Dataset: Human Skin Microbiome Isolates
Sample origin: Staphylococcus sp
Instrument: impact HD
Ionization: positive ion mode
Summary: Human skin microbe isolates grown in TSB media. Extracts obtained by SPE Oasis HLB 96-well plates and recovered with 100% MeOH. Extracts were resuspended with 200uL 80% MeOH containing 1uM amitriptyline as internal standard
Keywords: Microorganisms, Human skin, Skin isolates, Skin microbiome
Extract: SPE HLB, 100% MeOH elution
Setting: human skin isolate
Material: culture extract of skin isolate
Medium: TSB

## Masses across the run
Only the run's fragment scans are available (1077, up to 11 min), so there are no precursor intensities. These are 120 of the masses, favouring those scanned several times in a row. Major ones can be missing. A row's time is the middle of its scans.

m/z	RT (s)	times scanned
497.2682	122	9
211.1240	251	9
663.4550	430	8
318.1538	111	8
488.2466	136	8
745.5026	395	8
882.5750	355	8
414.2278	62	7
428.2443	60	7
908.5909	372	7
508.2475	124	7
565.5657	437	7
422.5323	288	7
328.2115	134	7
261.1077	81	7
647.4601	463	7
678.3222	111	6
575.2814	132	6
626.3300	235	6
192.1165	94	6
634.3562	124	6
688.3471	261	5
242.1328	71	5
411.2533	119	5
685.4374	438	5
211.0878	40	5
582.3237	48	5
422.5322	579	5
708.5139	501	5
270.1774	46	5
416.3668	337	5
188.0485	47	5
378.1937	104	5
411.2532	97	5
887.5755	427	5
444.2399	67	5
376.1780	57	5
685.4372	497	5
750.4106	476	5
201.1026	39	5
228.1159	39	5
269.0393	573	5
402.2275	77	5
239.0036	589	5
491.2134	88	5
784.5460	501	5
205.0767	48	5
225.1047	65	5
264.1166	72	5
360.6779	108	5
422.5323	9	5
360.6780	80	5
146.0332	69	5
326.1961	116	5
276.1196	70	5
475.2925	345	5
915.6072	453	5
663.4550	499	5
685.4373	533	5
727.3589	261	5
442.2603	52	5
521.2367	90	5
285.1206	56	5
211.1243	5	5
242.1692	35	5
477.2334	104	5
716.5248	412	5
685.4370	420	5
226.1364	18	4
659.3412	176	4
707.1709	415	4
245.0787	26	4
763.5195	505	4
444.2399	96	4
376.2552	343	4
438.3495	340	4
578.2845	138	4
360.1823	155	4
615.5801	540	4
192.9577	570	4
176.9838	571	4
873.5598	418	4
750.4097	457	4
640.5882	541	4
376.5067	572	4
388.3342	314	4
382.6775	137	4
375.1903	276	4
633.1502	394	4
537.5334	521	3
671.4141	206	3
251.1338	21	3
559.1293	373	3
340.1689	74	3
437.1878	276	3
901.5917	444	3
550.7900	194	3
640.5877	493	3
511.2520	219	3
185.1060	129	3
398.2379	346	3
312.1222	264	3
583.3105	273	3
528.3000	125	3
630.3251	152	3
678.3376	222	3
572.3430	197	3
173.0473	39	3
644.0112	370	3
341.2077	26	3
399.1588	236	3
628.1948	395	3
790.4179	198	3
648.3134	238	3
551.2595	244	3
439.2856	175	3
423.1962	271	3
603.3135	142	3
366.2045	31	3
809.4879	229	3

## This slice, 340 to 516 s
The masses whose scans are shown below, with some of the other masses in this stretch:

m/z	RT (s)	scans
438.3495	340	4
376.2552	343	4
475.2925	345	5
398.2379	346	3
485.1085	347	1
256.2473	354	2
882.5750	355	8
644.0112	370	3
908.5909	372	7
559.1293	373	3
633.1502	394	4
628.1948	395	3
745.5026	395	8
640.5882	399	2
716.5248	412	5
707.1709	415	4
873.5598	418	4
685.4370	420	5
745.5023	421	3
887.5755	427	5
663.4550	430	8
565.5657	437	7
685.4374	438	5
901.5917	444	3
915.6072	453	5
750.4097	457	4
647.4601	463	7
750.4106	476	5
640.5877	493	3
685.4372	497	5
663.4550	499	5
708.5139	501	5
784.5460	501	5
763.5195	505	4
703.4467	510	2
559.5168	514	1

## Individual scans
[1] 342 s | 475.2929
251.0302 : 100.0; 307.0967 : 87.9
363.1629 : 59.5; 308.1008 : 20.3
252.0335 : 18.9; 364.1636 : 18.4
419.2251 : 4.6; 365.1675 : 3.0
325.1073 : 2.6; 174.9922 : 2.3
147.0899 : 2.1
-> Ion formula probably C26H35N8O+. This ion alone may not settle the call. Much of the strong signal is not assigned to this ion.

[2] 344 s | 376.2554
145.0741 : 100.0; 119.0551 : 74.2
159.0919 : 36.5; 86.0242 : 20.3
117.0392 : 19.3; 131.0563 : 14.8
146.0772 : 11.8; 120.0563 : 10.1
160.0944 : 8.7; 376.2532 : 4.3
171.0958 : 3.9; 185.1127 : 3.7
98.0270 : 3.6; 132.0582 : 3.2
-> Low-mass fragments fit 159.0919 C10H11N2+, 86.0242 C3H4NO2+. Often a marker: 159.0919 (tryptophan immonium); isomers are possible.

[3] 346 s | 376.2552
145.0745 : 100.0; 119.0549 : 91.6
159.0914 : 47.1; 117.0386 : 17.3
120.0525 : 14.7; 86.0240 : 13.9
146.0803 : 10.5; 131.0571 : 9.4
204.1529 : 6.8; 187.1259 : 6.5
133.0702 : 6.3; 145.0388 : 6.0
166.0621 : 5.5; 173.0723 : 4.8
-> Low-mass fragments fit 159.0914 C10H11N2+, 86.0240 C3H4NO2+. Often a marker: 159.0914 (tryptophan immonium); isomers are possible.

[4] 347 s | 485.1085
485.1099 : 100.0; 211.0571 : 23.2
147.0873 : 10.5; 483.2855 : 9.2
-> Likely siloxane background ion. This scan alone may not settle the call.

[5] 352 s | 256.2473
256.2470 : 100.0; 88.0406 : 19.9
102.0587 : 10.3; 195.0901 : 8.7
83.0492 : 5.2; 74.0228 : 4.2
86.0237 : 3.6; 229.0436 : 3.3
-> Not annotated.

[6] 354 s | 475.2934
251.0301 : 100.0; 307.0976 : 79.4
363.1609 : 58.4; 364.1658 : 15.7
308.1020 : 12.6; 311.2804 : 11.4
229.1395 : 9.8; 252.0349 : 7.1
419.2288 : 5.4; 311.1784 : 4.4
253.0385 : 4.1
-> Ion formula probably C26H35N8O+. This ion alone may not settle the call. Much of the strong signal is not assigned to this ion.

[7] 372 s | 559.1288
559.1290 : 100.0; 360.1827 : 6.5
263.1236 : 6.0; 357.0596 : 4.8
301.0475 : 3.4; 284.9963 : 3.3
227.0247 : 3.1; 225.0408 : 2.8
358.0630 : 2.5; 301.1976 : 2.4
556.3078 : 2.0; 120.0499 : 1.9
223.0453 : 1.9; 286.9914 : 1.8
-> Ion formula probably C26H25ClN6NaO3S+. This scan alone may not settle the call.
Peaks:
223.0453 C14H9NS+•
360.1827 C21H22N5O+
559.1290 C26H25ClN6NaO3S+ (precursor)
Chance of each structure for C26H25ClN6O3S [M+Na]+:
0.08 N#CCCN(C1CCCC1)S(=O)(=O)c1ccc(Nc2ncc3c(n2)-c2ccc(Cl)cc2NC(=O)C3)cc1
0.03 [C-]#[N+]CCN(C1CCCC1)S(=O)(=O)c1ccc(Nc2ncc3c(n2)-c2ccc(Cl)cc2NC(=O)C3)cc1
0.89 none of these

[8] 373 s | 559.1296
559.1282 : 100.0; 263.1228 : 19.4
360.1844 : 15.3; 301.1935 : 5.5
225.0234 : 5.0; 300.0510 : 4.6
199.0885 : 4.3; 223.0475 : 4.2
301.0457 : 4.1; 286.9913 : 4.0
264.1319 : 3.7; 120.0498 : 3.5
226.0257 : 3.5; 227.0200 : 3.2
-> Ion formula probably C26H25ClN6NaO3S+. This scan alone may not settle the call.
Peaks:
360.1844 C23H24N2O2+•
559.1282 C26H25ClN6NaO3S+ (precursor)
Chance of each structure for C26H25ClN6O3S [M+Na]+:
0.08 N#CCCN(C1CCCC1)S(=O)(=O)c1ccc(Nc2ncc3c(n2)-c2ccc(Cl)cc2NC(=O)C3)cc1
0.03 [C-]#[N+]CCN(C1CCCC1)S(=O)(=O)c1ccc(Nc2ncc3c(n2)-c2ccc(Cl)cc2NC(=O)C3)cc1
0.89 none of these

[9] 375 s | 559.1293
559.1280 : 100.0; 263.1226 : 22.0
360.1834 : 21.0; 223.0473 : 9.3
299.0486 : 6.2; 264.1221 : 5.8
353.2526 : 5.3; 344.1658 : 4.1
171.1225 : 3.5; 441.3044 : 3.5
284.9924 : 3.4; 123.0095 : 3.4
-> Ion formula probably C26H25ClN6NaO3S+. This scan alone may not settle the call.
Peaks:
360.1834 C23H24N2O2+•
559.1280 C26H25ClN6NaO3S+ (precursor)
Chance of each structure for C26H25ClN6O3S [M+Na]+:
0.08 N#CCCN(C1CCCC1)S(=O)(=O)c1ccc(Nc2ncc3c(n2)-c2ccc(Cl)cc2NC(=O)C3)cc1
0.03 [C-]#[N+]CCN(C1CCCC1)S(=O)(=O)c1ccc(Nc2ncc3c(n2)-c2ccc(Cl)cc2NC(=O)C3)cc1
0.89 none of these

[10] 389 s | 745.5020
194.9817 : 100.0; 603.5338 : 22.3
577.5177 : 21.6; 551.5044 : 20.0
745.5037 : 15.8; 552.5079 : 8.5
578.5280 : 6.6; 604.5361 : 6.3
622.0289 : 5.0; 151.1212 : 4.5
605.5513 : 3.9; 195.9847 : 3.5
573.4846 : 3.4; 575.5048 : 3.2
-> Ion formula probably C38H75NaO10P+.
Peaks:
551.5044 C35H67O4+
603.5338 C37H72NaO4+
745.5037 C38H75NaO10P+ (precursor)

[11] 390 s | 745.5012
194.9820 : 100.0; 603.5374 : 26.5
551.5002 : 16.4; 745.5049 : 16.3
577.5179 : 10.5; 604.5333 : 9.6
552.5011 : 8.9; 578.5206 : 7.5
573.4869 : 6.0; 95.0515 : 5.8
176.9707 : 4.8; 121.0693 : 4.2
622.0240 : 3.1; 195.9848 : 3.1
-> Ion formula probably C38H75NaO10P+.
Peaks:
551.5002 C33H68NaO4+
745.5049 C38H75NaO10P+ (precursor)

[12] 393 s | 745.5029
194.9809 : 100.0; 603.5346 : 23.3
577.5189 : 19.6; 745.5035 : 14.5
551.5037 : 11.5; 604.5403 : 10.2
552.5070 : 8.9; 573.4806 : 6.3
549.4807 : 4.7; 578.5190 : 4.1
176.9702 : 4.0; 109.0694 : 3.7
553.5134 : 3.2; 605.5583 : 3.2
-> Ion formula probably C40H74O10P+. This spectrum alone may not be enough to confirm it. Much of the strong signal is not assigned to this ion.

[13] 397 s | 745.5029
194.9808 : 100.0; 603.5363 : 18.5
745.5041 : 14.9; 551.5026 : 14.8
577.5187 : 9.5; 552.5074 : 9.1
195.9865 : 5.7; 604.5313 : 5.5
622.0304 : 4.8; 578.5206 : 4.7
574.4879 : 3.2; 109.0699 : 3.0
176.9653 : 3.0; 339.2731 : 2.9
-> Ion formula probably C38H75NaO10P+.
Peaks:
577.5187 C37H69O4+
745.5041 C38H75NaO10P+ (precursor)

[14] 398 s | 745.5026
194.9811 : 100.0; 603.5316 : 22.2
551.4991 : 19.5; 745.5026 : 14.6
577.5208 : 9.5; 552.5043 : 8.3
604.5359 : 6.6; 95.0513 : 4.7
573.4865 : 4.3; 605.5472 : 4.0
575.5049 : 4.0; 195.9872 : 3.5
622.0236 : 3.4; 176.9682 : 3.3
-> Ion formula probably C38H75NaO10P+. This ion alone may not settle the call.
Peaks:
551.4991 C33H68NaO4+
577.5208 C37H69O4+
603.5316 C37H72NaO4+
605.5472 C37H74NaO4+
745.5026 C38H75NaO10P+ (precursor)

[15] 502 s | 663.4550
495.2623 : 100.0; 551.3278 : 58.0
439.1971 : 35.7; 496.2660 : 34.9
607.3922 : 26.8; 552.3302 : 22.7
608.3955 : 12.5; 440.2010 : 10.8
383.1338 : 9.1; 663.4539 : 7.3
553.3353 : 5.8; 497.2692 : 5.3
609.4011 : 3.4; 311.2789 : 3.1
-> The ion is C42H64O4P+. This scan alone may not settle the call.

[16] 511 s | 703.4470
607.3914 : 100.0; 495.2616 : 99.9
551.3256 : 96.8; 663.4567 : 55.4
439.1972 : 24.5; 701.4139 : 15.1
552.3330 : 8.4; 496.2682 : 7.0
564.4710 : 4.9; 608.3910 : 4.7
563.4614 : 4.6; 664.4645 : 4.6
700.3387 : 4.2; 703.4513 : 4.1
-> Ion formula probably C42H65NaO5P+.
Peaks:
551.3256 C32H49NaO4P+
607.3914 C38H56O4P+ loss of C4H9NaO
703.4513 C42H65NaO5P+ (precursor)

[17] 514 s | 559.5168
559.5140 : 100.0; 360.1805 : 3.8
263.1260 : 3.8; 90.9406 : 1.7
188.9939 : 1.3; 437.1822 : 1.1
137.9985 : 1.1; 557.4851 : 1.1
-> Likely inorganic or metal-containing ion. This scan alone may not settle the call.

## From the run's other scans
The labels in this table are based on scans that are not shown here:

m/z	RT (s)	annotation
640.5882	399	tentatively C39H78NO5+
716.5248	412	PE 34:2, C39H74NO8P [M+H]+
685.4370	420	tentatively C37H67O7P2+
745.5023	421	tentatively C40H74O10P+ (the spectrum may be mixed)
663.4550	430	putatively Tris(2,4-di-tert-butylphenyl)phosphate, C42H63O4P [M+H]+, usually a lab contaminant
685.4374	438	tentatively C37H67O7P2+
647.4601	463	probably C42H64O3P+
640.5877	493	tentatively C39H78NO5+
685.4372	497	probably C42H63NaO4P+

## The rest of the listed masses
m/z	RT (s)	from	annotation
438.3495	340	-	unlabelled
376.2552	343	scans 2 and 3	unlabelled
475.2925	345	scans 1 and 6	tentatively C26H35N8O+ (the spectrum may be mixed)
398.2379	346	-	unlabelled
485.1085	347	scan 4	probably a siloxane background ion
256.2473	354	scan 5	unlabelled
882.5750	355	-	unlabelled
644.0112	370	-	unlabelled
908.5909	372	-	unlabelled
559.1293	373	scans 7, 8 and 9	tentatively C26H25ClN6NaO3S+
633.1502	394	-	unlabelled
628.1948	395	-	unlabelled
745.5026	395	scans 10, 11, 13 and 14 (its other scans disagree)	tentatively C38H75NaO10P+
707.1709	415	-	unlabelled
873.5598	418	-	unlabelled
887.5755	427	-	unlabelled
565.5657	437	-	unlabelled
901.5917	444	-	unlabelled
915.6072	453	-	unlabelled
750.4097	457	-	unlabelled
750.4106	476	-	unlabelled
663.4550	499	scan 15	probably C42H64O4P+
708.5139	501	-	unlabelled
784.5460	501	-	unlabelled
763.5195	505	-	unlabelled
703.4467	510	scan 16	tentatively C42H65NaO5P+
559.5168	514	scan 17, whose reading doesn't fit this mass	unlabelled